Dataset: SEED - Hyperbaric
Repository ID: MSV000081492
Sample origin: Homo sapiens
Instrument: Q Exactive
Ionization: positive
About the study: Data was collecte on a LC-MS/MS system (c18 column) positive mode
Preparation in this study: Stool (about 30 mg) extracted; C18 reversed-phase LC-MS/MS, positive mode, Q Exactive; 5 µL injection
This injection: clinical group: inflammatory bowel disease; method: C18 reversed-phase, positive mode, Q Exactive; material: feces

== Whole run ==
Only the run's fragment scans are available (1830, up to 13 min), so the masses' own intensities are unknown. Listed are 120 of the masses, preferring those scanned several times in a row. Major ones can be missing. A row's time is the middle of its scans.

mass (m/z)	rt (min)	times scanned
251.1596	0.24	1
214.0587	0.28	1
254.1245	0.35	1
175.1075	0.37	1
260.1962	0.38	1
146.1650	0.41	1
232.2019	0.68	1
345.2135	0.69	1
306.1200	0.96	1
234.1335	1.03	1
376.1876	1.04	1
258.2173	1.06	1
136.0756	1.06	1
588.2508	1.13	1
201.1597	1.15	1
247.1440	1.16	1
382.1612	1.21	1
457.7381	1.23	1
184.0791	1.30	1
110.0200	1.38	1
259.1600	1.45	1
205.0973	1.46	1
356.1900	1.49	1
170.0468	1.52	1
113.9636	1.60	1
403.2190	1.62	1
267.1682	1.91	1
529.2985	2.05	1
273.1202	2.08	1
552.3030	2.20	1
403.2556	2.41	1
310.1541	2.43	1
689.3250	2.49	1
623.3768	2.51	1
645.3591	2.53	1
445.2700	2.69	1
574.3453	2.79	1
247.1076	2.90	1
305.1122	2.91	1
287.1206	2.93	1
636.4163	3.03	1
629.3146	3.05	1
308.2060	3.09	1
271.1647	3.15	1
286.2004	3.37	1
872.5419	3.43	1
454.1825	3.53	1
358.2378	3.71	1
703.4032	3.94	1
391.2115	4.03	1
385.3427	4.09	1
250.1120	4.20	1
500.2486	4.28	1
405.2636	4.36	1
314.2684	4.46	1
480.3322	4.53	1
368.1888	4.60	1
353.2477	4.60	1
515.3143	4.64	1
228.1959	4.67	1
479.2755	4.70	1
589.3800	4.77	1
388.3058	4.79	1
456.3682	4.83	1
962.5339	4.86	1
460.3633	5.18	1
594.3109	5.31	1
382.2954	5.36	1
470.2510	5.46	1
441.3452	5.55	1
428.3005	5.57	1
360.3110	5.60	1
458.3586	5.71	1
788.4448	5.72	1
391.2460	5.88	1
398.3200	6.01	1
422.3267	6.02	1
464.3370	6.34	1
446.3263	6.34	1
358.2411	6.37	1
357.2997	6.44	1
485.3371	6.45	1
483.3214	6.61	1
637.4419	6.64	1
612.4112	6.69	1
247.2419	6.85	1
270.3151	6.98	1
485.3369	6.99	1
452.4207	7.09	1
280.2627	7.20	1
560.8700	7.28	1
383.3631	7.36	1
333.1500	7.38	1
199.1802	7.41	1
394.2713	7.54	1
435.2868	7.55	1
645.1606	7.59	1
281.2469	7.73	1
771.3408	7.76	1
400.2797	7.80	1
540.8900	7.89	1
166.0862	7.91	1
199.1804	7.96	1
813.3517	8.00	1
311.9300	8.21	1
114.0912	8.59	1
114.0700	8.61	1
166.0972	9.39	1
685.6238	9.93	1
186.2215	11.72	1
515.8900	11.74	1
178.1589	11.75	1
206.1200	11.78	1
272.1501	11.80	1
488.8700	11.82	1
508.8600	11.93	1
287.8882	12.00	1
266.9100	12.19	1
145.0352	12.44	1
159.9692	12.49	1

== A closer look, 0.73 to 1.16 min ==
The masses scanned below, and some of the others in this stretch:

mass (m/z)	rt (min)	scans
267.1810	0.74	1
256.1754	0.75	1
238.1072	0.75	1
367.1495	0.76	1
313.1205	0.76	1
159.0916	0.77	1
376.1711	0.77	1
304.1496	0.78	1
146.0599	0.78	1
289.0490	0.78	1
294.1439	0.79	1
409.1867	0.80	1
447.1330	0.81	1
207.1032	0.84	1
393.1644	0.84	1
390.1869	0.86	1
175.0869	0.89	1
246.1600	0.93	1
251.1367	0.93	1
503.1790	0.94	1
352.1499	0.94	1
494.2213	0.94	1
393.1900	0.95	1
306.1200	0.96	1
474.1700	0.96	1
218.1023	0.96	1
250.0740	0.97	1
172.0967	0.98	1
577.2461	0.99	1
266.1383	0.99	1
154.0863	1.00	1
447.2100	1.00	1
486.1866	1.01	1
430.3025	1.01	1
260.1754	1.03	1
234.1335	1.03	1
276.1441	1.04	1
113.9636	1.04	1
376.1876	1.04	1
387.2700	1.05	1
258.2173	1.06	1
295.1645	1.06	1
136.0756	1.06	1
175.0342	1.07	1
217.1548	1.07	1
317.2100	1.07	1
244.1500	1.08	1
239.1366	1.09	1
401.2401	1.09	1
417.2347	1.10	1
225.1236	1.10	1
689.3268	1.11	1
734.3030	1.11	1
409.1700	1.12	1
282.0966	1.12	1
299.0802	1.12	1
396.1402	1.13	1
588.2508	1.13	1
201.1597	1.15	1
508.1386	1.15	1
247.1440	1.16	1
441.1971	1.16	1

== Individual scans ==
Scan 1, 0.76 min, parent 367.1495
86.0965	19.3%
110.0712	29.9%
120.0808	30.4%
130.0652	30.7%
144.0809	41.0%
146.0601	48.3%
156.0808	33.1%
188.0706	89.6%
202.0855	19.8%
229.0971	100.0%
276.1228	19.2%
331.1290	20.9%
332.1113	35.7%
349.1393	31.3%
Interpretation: Tentatively 1-beta-D-Glucopyranosyl-L-tryptophan, NC(Cc1cn(C2OC(CO)C(O)C(O)C2O)c2ccccc12)C(=O)O (C17H22N2O7, [M+H]+). Class: Nucleoside and nucleotide analogues.
Peaks: m/z 349.1393 C17H21N2O6+ loss of H2O; m/z 331.1290 C17H19N2O5+ loss of 2 H2O; m/z 276.1228 C15H18NO4+ loss of C2H5NO3; m/z 229.0971 C13H13N2O2+ loss of C4H10O5; m/z 202.0855 C12H12NO2+ loss of C5H11NO5; m/z 188.0706 C11H10NO2+ loss of C6H13NO5; m/z 156.0808 C11H10N+; m/z 146.0601 C9H8NO+; m/z 144.0809 C10H10N+; m/z 130.0652 C9H8N+; m/z 120.0808 C8H10N+; m/z 86.0965 C5H12N+
Ranked candidates for C17H22N2O7 [M+H]+: 1-beta-D-Glucopyranosyl-L-tryptophan, NC(Cc1cn(C2OC(CO)C(O)C(O)C2O)c2ccccc12)C(=O)O, p=66%; Tryptophan 2-C-mannoside, NC(Cc1c(C2OC(CO)C(O)C(O)C2O)[nH]c2ccccc12)C(=O)O, p=9%; none of these, p=25%

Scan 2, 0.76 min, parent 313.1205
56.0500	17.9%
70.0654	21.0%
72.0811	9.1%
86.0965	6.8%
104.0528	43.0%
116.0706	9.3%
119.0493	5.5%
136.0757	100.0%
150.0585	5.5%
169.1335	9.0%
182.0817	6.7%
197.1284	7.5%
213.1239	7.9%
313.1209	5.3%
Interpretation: C14H21N2O4S+; most likely C14H20N2O4S as [M+H]+. No structure assigned. Class: Carboxylic acids and derivatives.
Peaks: m/z 313.1209 C14H21N2O4S+ (precursor); m/z 213.1239 C10H17N2O3+ loss of C4H4OS; m/z 197.1284 C10H17N2O2+ loss of C4H4O2S; m/z 182.0817 C9H12NO3+ loss of C5H9NOS; m/z 169.1335 C9H17N2O+ loss of C5H4O3S; m/z 150.0585 C5H12NO2S+ loss of C9H9NO2; m/z 136.0757 C8H10NO+ loss of C6H11NO3S; m/z 119.0493 C8H7O+ loss of C6H14N2O3S; m/z 116.0706 C5H10NO2+ loss of C9H11NO2S; m/z 104.0528 C4H10NS+; m/z 86.0965 C5H12N+; m/z 72.0811 C4H10N+; m/z 70.0654 C4H8N+; m/z 56.0500 C3H6N+
Ranked candidates for C14H20N2O4S [M+H]+: Methionyl-tyrosine, CSCCC(N)C(=O)NC(Cc1ccc(O)cc1)C(=O)O, p=49%; Tyr-Met, CSCCC(NC(=O)C(N)Cc1ccc(O)cc1)C(=O)O, p=4%; none of these, p=47%

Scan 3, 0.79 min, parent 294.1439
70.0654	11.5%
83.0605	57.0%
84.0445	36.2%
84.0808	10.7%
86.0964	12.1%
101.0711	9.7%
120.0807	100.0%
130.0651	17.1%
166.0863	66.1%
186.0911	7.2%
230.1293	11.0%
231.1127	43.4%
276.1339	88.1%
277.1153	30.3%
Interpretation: [M+H]+ of C14H19N3O4; a weak lead is Gln-Phe, NC(=O)CCC(N)C(=O)NC(Cc1ccccc1)C(=O)O or something close to it. Class: Carboxylic acids and derivatives.
Peaks: m/z 276.1339 C14H18N3O3+ loss of H2O; m/z 231.1127 C13H15N2O2+ loss of CH5NO2; m/z 230.1293 C13H16N3O+ loss of CH2O2 + H2O; m/z 186.0911 C12H12NO+ loss of C2H8N2O3; m/z 166.0863 C9H12NO2+ loss of C5H8N2O2; m/z 130.0651 C9H8N+ loss of C5H12N2O4; m/z 120.0807 C8H10N+ loss of C6H10N2O4; m/z 101.0711 C4H9N2O+ loss of C10H11NO3; m/z 86.0964 C5H12N+; m/z 84.0808 C5H10N+; m/z 84.0445 C4H6NO+; m/z 83.0605 C4H7N2+; m/z 70.0654 C4H8N+

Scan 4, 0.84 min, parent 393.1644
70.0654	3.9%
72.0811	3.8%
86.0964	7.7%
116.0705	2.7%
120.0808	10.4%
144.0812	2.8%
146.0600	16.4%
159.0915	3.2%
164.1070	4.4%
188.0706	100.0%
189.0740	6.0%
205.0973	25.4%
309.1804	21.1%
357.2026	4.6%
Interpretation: Small ions: 120.0808 C8H10N+, 86.0964 C5H12N+. No confident formula. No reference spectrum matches.

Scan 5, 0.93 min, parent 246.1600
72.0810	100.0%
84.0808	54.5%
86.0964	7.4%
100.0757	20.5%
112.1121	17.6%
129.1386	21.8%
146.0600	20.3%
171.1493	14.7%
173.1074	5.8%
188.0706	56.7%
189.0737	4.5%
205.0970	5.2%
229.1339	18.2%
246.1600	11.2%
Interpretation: C14H20N3O+; most likely C14H19N3O as [M+H]+. No structure assigned.
Peaks: m/z 246.1600 C14H20N3O+ (precursor); m/z 229.1339 C14H17N2O+ loss of NH3; m/z 173.1074 C11H13N2+ loss of C3H7NO; m/z 146.0600 C9H8NO+ loss of C5H12N2; m/z 112.1121 C7H14N+ loss of C7H6N2O; m/z 100.0757 C5H10NO+ loss of C9H10N2; m/z 86.0964 C5H12N+ loss of C9H8N2O; m/z 84.0808 C5H10N+ loss of C9H10N2O; m/z 72.0810 C4H10N+ loss of C10H10N2O

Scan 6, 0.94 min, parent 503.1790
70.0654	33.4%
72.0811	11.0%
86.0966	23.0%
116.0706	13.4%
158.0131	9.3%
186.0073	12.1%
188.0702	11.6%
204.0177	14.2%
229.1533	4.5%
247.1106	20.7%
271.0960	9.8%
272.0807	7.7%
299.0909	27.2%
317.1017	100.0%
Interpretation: Small ions: 116.0706 C5H10NO2+, 86.0966 C5H12N+, 72.0811 C4H10N+, 70.0654 C4H8N+. Ranked ion formulas (unconfirmed): C26H28N2NaO7+ 0.16. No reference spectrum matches.

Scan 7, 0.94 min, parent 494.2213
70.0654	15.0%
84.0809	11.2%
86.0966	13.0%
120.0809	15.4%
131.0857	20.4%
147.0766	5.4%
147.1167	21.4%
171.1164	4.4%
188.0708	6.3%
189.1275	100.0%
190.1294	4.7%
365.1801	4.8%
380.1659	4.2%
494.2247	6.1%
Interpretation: Tentative composition C20H33N5NaO8+. This ion alone may not settle the call.
Peaks: m/z 494.2247 C20H33N5NaO8+ (precursor); m/z 365.1801 C15H26N4NaO5+ loss of C5H7NO3; m/z 189.1275 C13H17O+; m/z 188.0708 C11H10NO2+; m/z 171.1164 C13H15+; m/z 147.1167 C11H15+; m/z 147.0766 C5H11N2O3+; m/z 131.0857 C10H11+; m/z 120.0809 C8H10N+; m/z 86.0966 C5H12N+; m/z 84.0809 C5H10N+; m/z 70.0654 C4H8N+

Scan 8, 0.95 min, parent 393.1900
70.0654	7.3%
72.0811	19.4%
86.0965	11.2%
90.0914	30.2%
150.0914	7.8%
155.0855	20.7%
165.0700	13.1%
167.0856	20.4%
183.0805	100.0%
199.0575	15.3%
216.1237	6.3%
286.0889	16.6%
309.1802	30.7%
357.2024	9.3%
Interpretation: Small ions: 155.0855 C12H11+, 150.0914 C9H12NO+, 90.0914 C4H12NO+, 86.0965 C5H12N+, 72.0811 C4H10N+, 70.0654 C4H8N+. No confident formula. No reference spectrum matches.

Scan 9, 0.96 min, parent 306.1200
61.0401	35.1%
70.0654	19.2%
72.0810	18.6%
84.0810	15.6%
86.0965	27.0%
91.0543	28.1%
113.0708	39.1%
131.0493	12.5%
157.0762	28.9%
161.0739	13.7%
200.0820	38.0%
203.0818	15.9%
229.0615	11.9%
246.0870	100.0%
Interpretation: Small ions: 157.0762 C10H9N2+, 113.0708 C5H9N2O+, 91.0543 C7H7+, 86.0965 C5H12N+, 84.0810 C5H10N+, 72.0810 C4H10N+, 70.0654 C4H8N+. Ranked ion formulas (unconfirmed): C13H16N5O4+ 0.29. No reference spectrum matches.

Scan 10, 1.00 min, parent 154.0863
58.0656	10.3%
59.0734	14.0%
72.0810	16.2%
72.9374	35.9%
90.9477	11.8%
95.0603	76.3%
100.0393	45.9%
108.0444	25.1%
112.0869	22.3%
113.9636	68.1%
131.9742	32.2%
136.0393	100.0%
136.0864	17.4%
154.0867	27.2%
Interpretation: Tentative composition C8H12NO2+.

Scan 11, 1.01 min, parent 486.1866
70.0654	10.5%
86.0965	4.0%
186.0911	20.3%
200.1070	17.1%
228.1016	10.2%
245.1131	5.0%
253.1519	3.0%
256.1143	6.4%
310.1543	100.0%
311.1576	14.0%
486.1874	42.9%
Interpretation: [M+H]+ of C24H27N3O8; a weak lead is Cc1nccn1CC1CCc2c(c3cccc(OC4OC(C(=O)O)C(O)C(O)C4O)c3n2C)C1=O or something close to it. Class: Indoles and derivatives.
Peaks: m/z 486.1874 C24H28N3O8+ (precursor); m/z 310.1543 C18H20N3O2+ loss of C6H8O6; m/z 256.1143 C7H18N3O7+; m/z 245.1131 C10H17N2O5+; m/z 228.1016 C14H14NO2+; m/z 200.1070 C13H14NO+; m/z 186.0911 C12H12NO+; m/z 86.0965 C5H12N+; m/z 70.0654 C4H8N+
Ranked candidates for C24H27N3O8 [M+H]+: Cc1nccn1CC1CCc2c(c3cccc(OC4OC(C(=O)O)C(O)C(O)C4O)c3n2C)C1=O, p=36%; none of these, p=64%

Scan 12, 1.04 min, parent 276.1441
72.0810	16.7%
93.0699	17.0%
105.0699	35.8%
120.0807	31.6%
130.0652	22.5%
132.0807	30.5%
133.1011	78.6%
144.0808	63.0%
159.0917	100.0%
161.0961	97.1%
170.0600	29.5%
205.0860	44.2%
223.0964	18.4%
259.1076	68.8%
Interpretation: C12H22NO6+; most likely C12H21NO6 as [M+H]+. No structure assigned. Class: Carboxylic acids and derivatives. This scan alone may not settle the call.
Peaks: m/z 223.0964 C12H15O4+ loss of 2 H2O + NH3; m/z 205.0860 C12H13O3+; m/z 161.0961 C11H13O+; m/z 144.0808 C10H10N+; m/z 133.1011 C10H13+; m/z 132.0807 C9H10N+; m/z 130.0652 C9H8N+; m/z 120.0807 C8H10N+; m/z 105.0699 C8H9+; m/z 93.0699 C7H9+ loss of C5H13NO6; m/z 72.0810 C4H10N+

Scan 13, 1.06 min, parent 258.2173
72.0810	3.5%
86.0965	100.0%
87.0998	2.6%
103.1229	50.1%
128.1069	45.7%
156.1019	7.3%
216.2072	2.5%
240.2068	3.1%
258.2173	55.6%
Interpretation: C13H28N3O2+; most likely C13H27N3O2 as [M+H]+. No structure assigned. Class: Carboxylic acids and derivatives.
Peaks: m/z 258.2173 C13H28N3O2+ (precursor); m/z 156.1019 C8H14NO2+ loss of C5H14N2; m/z 128.1069 C7H14NO+ loss of C6H14N2O; m/z 103.1229 C5H15N2+ loss of C8H13NO2; m/z 86.0965 C5H12N+ loss of C8H16N2O2
Ranked candidates for C13H27N3O2 [M+H]+: CC(=O)NC(CC(C)C)C(=O)NCCCCCN (in silico), p=10%; CCC(C)C(NC(C)=O)C(=O)NCCCCCN (in silico), p=8%; none of these, p=82%

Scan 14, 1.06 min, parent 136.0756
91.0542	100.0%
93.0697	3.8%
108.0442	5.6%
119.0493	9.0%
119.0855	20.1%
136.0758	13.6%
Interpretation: Composition C8H10NO+; not identified further. Class: Benzene and substituted derivatives. May be an in-source fragment.
Peaks: m/z 136.0758 C8H10NO+ (precursor); m/z 119.0493 C8H7O+ loss of NH3; m/z 108.0442 C6H6NO+ loss of C2H4; m/z 91.0542 C7H7+ loss of CH3NO

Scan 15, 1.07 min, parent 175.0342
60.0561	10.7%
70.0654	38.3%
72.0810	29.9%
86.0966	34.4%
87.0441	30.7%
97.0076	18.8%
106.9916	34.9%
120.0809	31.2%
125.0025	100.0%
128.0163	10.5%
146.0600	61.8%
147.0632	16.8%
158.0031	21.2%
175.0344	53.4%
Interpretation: No confident formula. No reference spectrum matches.

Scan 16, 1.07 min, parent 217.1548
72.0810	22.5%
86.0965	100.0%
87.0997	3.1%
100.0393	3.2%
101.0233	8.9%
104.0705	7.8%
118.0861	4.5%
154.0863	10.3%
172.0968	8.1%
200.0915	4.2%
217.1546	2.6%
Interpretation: C10H21N2O3+; most likely C10H20N2O3 as [M+H]+. No structure assigned. Class: Carboxylic acids and derivatives.
Peaks: m/z 217.1546 C10H21N2O3+ (precursor); m/z 172.0968 C8H14NO3+ loss of C2H7N; m/z 154.0863 C8H12NO2+; m/z 118.0861 C5H12NO2+ loss of C5H9NO; m/z 104.0705 C4H10NO2+ loss of C6H11NO; m/z 101.0233 C4H5O3+ loss of C6H16N2; m/z 86.0965 C5H12N+ loss of C5H9NO3; m/z 72.0810 C4H10N+ loss of C6H11NO3

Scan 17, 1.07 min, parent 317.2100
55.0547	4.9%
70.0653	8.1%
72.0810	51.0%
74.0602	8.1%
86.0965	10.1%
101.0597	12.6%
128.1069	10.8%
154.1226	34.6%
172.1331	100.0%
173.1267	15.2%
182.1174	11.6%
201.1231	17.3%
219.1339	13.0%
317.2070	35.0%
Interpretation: Small ions: 154.1226 C9H16NO+, 128.1069 C7H14NO+, 101.0597 C5H9O2+, 86.0965 C5H12N+, 74.0602 C3H8NO+, 72.0810 C4H10N+, 70.0653 C4H8N+. No confident formula. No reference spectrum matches.

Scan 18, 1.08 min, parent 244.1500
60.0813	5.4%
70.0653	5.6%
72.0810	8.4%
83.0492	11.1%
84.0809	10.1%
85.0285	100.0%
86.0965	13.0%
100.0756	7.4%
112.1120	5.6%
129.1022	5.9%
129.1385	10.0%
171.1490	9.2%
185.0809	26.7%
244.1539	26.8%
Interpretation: Small ions: 72.0810 C4H10N+, 70.0653 C4H8N+, 60.0813 C3H10N+. No confident formula. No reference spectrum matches.

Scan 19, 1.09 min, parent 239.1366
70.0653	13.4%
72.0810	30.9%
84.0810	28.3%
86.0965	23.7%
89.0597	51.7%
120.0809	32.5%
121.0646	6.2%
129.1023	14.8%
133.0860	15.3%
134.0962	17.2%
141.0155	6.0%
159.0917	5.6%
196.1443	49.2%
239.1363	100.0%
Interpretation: Comes out with scan 16, and the two masses fit one molecule, C10H20N2O3, as [M+H]+ there and [M+Na]+ here. That would make the ion C10H20N2NaO3+.
Peaks: m/z 239.1363 C10H20N2NaO3+ (precursor); m/z 134.0962 C9H12N+; m/z 133.0860 C6H13O3+ loss of C4H7N2Na; m/z 129.1023 C6H13N2O+ loss of C4H7NaO2; m/z 121.0646 C8H9O+; m/z 120.0809 C8H10N+; m/z 89.0597 C4H9O2+ loss of C6H11N2NaO; m/z 86.0965 C5H12N+ loss of C5H8NNaO3; m/z 84.0810 C5H10N+ loss of C5H10NNaO3; m/z 72.0810 C4H10N+ loss of C6H10NNaO3; m/z 70.0653 C4H8N+ loss of C6H12NNaO3

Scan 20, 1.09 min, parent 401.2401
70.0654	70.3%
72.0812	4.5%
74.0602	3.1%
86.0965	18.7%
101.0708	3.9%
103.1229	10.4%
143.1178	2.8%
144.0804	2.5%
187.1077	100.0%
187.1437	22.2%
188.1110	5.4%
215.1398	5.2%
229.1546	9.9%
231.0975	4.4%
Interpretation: C18H33N4O6+; most likely C18H32N4O6 as [M+H]+. No structure assigned. Class: Polypeptides.
Peaks: m/z 231.0975 C9H15N2O5+ loss of C9H18N2O; m/z 229.1546 C11H21N2O3+ loss of C7H12N2O3; m/z 215.1398 C10H19N2O3+ loss of C8H14N2O3; m/z 187.1437 C9H19N2O2+; m/z 187.1077 C8H15N2O3+; m/z 103.1229 C5H15N2+; m/z 86.0965 C5H12N+; m/z 72.0812 C4H10N+; m/z 70.0654 C4H8N+
Ranked candidates for C18H32N4O6 [M+H]+: CCC(C)C(NC(=O)C(N)C(C)O)C(=O)N1CCCC1C(=O)NC(C)C(=O)O (in silico), p=8%; CC(C)CC(NC(=O)C(N)C(C)O)C(=O)N1CCCC1C(=O)NC(C)C(=O)O (in silico), p=6%; none of these, p=86%

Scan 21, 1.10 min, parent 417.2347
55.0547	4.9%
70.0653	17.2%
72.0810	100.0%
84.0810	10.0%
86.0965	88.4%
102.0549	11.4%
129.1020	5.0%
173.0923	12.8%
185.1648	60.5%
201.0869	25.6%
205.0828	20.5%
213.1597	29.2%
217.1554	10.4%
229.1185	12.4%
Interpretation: C18H33N4O7+; most likely C18H32N4O7 as [M+H]+. No structure assigned. Class: Polypeptides.
Peaks: m/z 229.1185 C10H17N2O4+ loss of C8H16N2O3; m/z 217.1554 C10H21N2O3+; m/z 213.1597 C11H21N2O2+; m/z 205.0828 C7H13N2O5+; m/z 201.0869 C8H13N2O4+; m/z 185.1648 C10H21N2O+; m/z 173.0923 C7H13N2O3+; m/z 129.1020 C6H13N2O+; m/z 102.0549 C4H8NO2+; m/z 86.0965 C5H12N+; m/z 84.0810 C5H10N+; m/z 72.0810 C4H10N+; m/z 70.0653 C4H8N+; m/z 55.0547 C4H7+

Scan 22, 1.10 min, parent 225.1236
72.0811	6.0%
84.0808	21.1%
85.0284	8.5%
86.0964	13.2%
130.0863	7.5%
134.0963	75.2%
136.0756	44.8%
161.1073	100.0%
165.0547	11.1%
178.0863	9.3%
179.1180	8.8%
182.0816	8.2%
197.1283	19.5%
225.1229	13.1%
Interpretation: C11H17N2O3+; most likely C11H16N2O3 as [M+H]+. No structure assigned. Class: Carboxylic acids and derivatives.
Peaks: m/z 225.1229 C11H17N2O3+ (precursor); m/z 197.1283 C10H17N2O2+ loss of CO; m/z 182.0816 C9H12NO3+ loss of C2H5N; m/z 179.1180 C10H15N2O+ loss of CH2O2; m/z 178.0863 C10H12NO2+ loss of CH5NO; m/z 165.0547 C9H9O3+ loss of C2H8N2; m/z 161.1073 C10H13N2+ loss of CH2O2 + H2O; m/z 136.0756 C8H10NO+ loss of C3H7NO2; m/z 134.0963 C9H12N+ loss of C2H5NO3; m/z 130.0863 C6H12NO2+ loss of C5H5NO; m/z 86.0964 C5H12N+ loss of C6H5NO3; m/z 85.0284 C4H5O2+ loss of C7H12N2O; m/z 84.0808 C5H10N+ loss of C6H7NO3; m/z 72.0811 C4H10N+ loss of C7H7NO3
Ranked candidates for C11H16N2O3 [M+H]+: 2-amino-6-(2-formylpyrrol-1-yl)hexanoic acid, NC(CCCCn1cccc1C=O)C(=O)O, p=20%; O=CNC(CCCCn1cccc1)C(=O)O (in silico), p=5%; none of these, p=75%

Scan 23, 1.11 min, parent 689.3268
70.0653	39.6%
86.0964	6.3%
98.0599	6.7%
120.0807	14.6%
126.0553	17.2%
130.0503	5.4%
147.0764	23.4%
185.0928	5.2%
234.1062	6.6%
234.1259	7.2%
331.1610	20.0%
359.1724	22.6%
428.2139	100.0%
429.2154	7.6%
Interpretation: C31H45N8O10+; most likely C31H44N8O10 as [M+H]+. No structure assigned.
Peaks: m/z 428.2139 C18H30N5O7+; m/z 185.0928 C8H13N2O3+; m/z 147.0764 C5H11N2O3+; m/z 130.0503 C5H8NO3+; m/z 126.0553 C6H8NO2+; m/z 120.0807 C8H10N+; m/z 98.0599 C5H8NO+; m/z 86.0964 C5H12N+; m/z 70.0653 C4H8N+

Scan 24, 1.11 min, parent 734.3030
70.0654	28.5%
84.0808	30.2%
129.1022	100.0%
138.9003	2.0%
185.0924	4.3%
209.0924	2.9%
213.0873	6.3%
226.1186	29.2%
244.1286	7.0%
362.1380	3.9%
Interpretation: Composition C29H48N7O13S+; not identified further. Class: Polypeptides.
Peaks: m/z 244.1286 C10H18N3O4+; m/z 226.1186 C10H16N3O3+; m/z 213.0873 C9H13N2O4+; m/z 185.0924 C8H13N2O3+; m/z 129.1022 C6H13N2O+; m/z 84.0808 C5H10N+; m/z 70.0654 C4H8N+

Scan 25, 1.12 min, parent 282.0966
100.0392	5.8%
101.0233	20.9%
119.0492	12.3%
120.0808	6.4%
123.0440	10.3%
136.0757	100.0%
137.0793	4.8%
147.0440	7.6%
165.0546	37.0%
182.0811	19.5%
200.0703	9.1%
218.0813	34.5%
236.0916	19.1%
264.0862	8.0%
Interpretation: Likely O=C(O)CCC(=O)NC(Cc1ccc(O)cc1)C(=O)O (C13H15NO6, [M+H]+). Class: Carboxylic acids and derivatives.
Peaks: m/z 264.0862 C13H14NO5+ loss of H2O; m/z 236.0916 C12H14NO4+ loss of CH2O2; m/z 218.0813 C12H12NO3+ loss of CH2O2 + H2O; m/z 200.0703 C12H10NO2+; m/z 182.0811 C9H12NO3+ from *NC(Cc1ccc(O)cc1)C(=O)O; m/z 165.0546 C9H9O3+ from *C(Cc1ccc(O)cc1)C(=O)O; m/z 147.0440 C9H7O2+ loss of C4H9NO4; m/z 136.0757 C8H10NO+ tyrosine immonium; m/z 123.0440 C7H7O2+ loss of C6H9NO4; m/z 120.0808 C8H10N+ phenylalanine immonium; m/z 119.0492 C8H7O+ loss of C5H9NO5; m/z 101.0233 C4H5O3+ from *C(=O)CCC(=O)O; m/z 100.0392 C4H6NO2+ loss of C9H10O4
Ranked candidates for C13H15NO6 [M+H]+: O=C(O)CCC(=O)NC(Cc1ccc(O)cc1)C(=O)O, p=74%; none of these, p=26%

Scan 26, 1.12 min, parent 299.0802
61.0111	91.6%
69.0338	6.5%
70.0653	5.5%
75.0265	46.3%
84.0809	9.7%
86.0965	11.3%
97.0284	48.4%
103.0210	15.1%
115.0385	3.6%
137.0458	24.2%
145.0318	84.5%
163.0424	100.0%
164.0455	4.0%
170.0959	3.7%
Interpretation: Level 2: 5'-Methylthioinosine | C11H14N4O4S | [M+H]+ | S(C)CC1OC(n2cnc3c(=O)nc[nH]c32)C(O)C1O. Class: 5-deoxyribonucleosides.
Peaks: m/z 163.0424 C6H11O3S+ from *C1OC(CSC)C(O)C1O; m/z 145.0318 C6H9O2S+ loss of C5H6N4O2; m/z 137.0458 C5H5N4O+ from *n1cnc2c(=O)nc[nH]c21; m/z 115.0385 C5H7O3+ loss of C6H8N4OS; m/z 103.0210 C4H7OS+ loss of C7H8N4O3; m/z 97.0284 C5H5O2+; m/z 75.0265 C3H7S+; m/z 69.0338 C4H5O+; m/z 61.0111 C2H5S+

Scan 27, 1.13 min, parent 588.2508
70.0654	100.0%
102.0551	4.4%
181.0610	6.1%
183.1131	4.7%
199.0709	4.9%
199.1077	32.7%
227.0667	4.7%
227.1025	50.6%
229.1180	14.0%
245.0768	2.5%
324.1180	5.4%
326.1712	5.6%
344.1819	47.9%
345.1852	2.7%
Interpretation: C24H38N5O12+; most likely C24H37N5O12 as [M+H]+. No structure assigned. Class: Polypeptides.
Peaks: m/z 344.1819 C15H26N3O6+; m/z 326.1712 C15H24N3O5+; m/z 324.1180 C14H18N3O6+; m/z 229.1180 C10H17N2O4+; m/z 227.1025 C10H15N2O4+; m/z 227.0667 C9H11N2O5+; m/z 199.1077 C9H15N2O3+; m/z 199.0709 C8H11N2O4+; m/z 183.1131 C9H15N2O2+; m/z 181.0610 C8H9N2O3+; m/z 102.0551 C4H8NO2+; m/z 70.0654 C4H8N+
Ranked candidates for C24H37N5O12 [M+H]+: CC(C)C(NC(=O)C(CCC(=O)O)NC(=O)C1CCCN1C(=O)C(CC(=O)O)NC(=O)C(N)CCC(=O)O)C(=O)O (in silico), p=17%; none of these, p=83%

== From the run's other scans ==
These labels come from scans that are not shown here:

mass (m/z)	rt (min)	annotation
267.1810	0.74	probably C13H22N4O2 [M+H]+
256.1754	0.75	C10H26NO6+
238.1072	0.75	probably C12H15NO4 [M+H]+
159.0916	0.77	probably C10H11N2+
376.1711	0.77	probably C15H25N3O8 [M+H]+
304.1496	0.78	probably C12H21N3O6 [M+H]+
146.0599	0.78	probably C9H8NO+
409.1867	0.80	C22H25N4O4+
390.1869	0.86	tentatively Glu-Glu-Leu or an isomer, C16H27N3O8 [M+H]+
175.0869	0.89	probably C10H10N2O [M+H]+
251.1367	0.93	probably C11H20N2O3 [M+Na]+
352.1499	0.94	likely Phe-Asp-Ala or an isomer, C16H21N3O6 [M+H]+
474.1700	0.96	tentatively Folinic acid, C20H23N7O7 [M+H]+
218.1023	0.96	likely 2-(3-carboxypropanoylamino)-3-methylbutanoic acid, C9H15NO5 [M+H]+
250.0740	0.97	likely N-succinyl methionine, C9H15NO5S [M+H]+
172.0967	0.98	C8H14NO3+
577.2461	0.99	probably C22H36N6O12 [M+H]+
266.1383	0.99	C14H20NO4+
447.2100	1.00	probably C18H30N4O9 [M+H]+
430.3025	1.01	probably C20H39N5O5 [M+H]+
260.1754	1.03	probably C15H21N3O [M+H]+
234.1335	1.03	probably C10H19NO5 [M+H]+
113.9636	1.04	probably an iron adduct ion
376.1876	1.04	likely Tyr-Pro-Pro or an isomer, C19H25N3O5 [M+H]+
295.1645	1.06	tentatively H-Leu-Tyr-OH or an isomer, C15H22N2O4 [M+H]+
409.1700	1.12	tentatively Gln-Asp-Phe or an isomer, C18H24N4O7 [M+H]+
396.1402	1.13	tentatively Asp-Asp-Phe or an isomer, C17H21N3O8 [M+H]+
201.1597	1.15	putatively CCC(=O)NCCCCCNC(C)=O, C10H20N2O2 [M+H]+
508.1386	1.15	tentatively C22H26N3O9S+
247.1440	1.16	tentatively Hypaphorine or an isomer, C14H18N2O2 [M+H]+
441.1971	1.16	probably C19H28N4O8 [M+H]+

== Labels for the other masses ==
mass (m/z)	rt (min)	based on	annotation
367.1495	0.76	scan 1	tentatively 1-beta-D-Glucopyranosyl-L-tryptophan, C17H22N2O7 [M+H]+
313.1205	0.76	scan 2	probably C14H20N2O4S [M+H]+
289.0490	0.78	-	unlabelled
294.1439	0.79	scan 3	tentatively Gln-Phe or an isomer, C14H19N3O4 [M+H]+
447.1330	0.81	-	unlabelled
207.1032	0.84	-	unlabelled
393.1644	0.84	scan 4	unlabelled
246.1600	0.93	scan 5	probably C14H19N3O [M+H]+
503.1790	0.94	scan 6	unlabelled
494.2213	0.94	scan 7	tentatively C20H33N5NaO8+
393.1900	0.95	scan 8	unlabelled
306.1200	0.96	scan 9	unlabelled
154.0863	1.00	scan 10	tentatively C8H12NO2+
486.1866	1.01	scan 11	tentatively Cc1nccn1CC1CCc2c(c3cccc(OC4OC(C(=O)O)C(O)C(O)C4O)c3n2C)C1=O or an isomer, C24H27N3O8 [M+H]+
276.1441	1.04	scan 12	probably C12H21NO6 [M+H]+
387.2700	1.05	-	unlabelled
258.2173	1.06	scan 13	probably C13H27N3O2 [M+H]+
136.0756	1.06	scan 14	C8H10NO+
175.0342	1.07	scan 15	unlabelled
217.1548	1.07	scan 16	probably C10H20N2O3 [M+H]+
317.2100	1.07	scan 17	unlabelled
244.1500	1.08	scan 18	unlabelled
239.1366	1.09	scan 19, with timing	probably [M+Na]+ of the molecule that gives 217.1548 (C10H20N2O3)
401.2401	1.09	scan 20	probably C18H32N4O6 [M+H]+
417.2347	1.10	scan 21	probably C18H32N4O7 [M+H]+
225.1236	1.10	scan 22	probably C11H16N2O3 [M+H]+
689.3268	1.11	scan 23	probably C31H44N8O10 [M+H]+
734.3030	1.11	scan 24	C29H48N7O13S+
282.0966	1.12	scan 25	likely O=C(O)CCC(=O)NC(Cc1ccc(O)cc1)C(=O)O, C13H15NO6 [M+H]+
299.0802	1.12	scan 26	putatively 5'-Methylthioinosine, C11H14N4O4S [M+H]+
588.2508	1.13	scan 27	probably C24H37N5O12 [M+H]+

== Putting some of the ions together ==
- At 1.07 min, 2 masses probably come from one molecule, C10H20N2O3: 217.1548 [M+H]+ and 239.1366 [M+Na]+.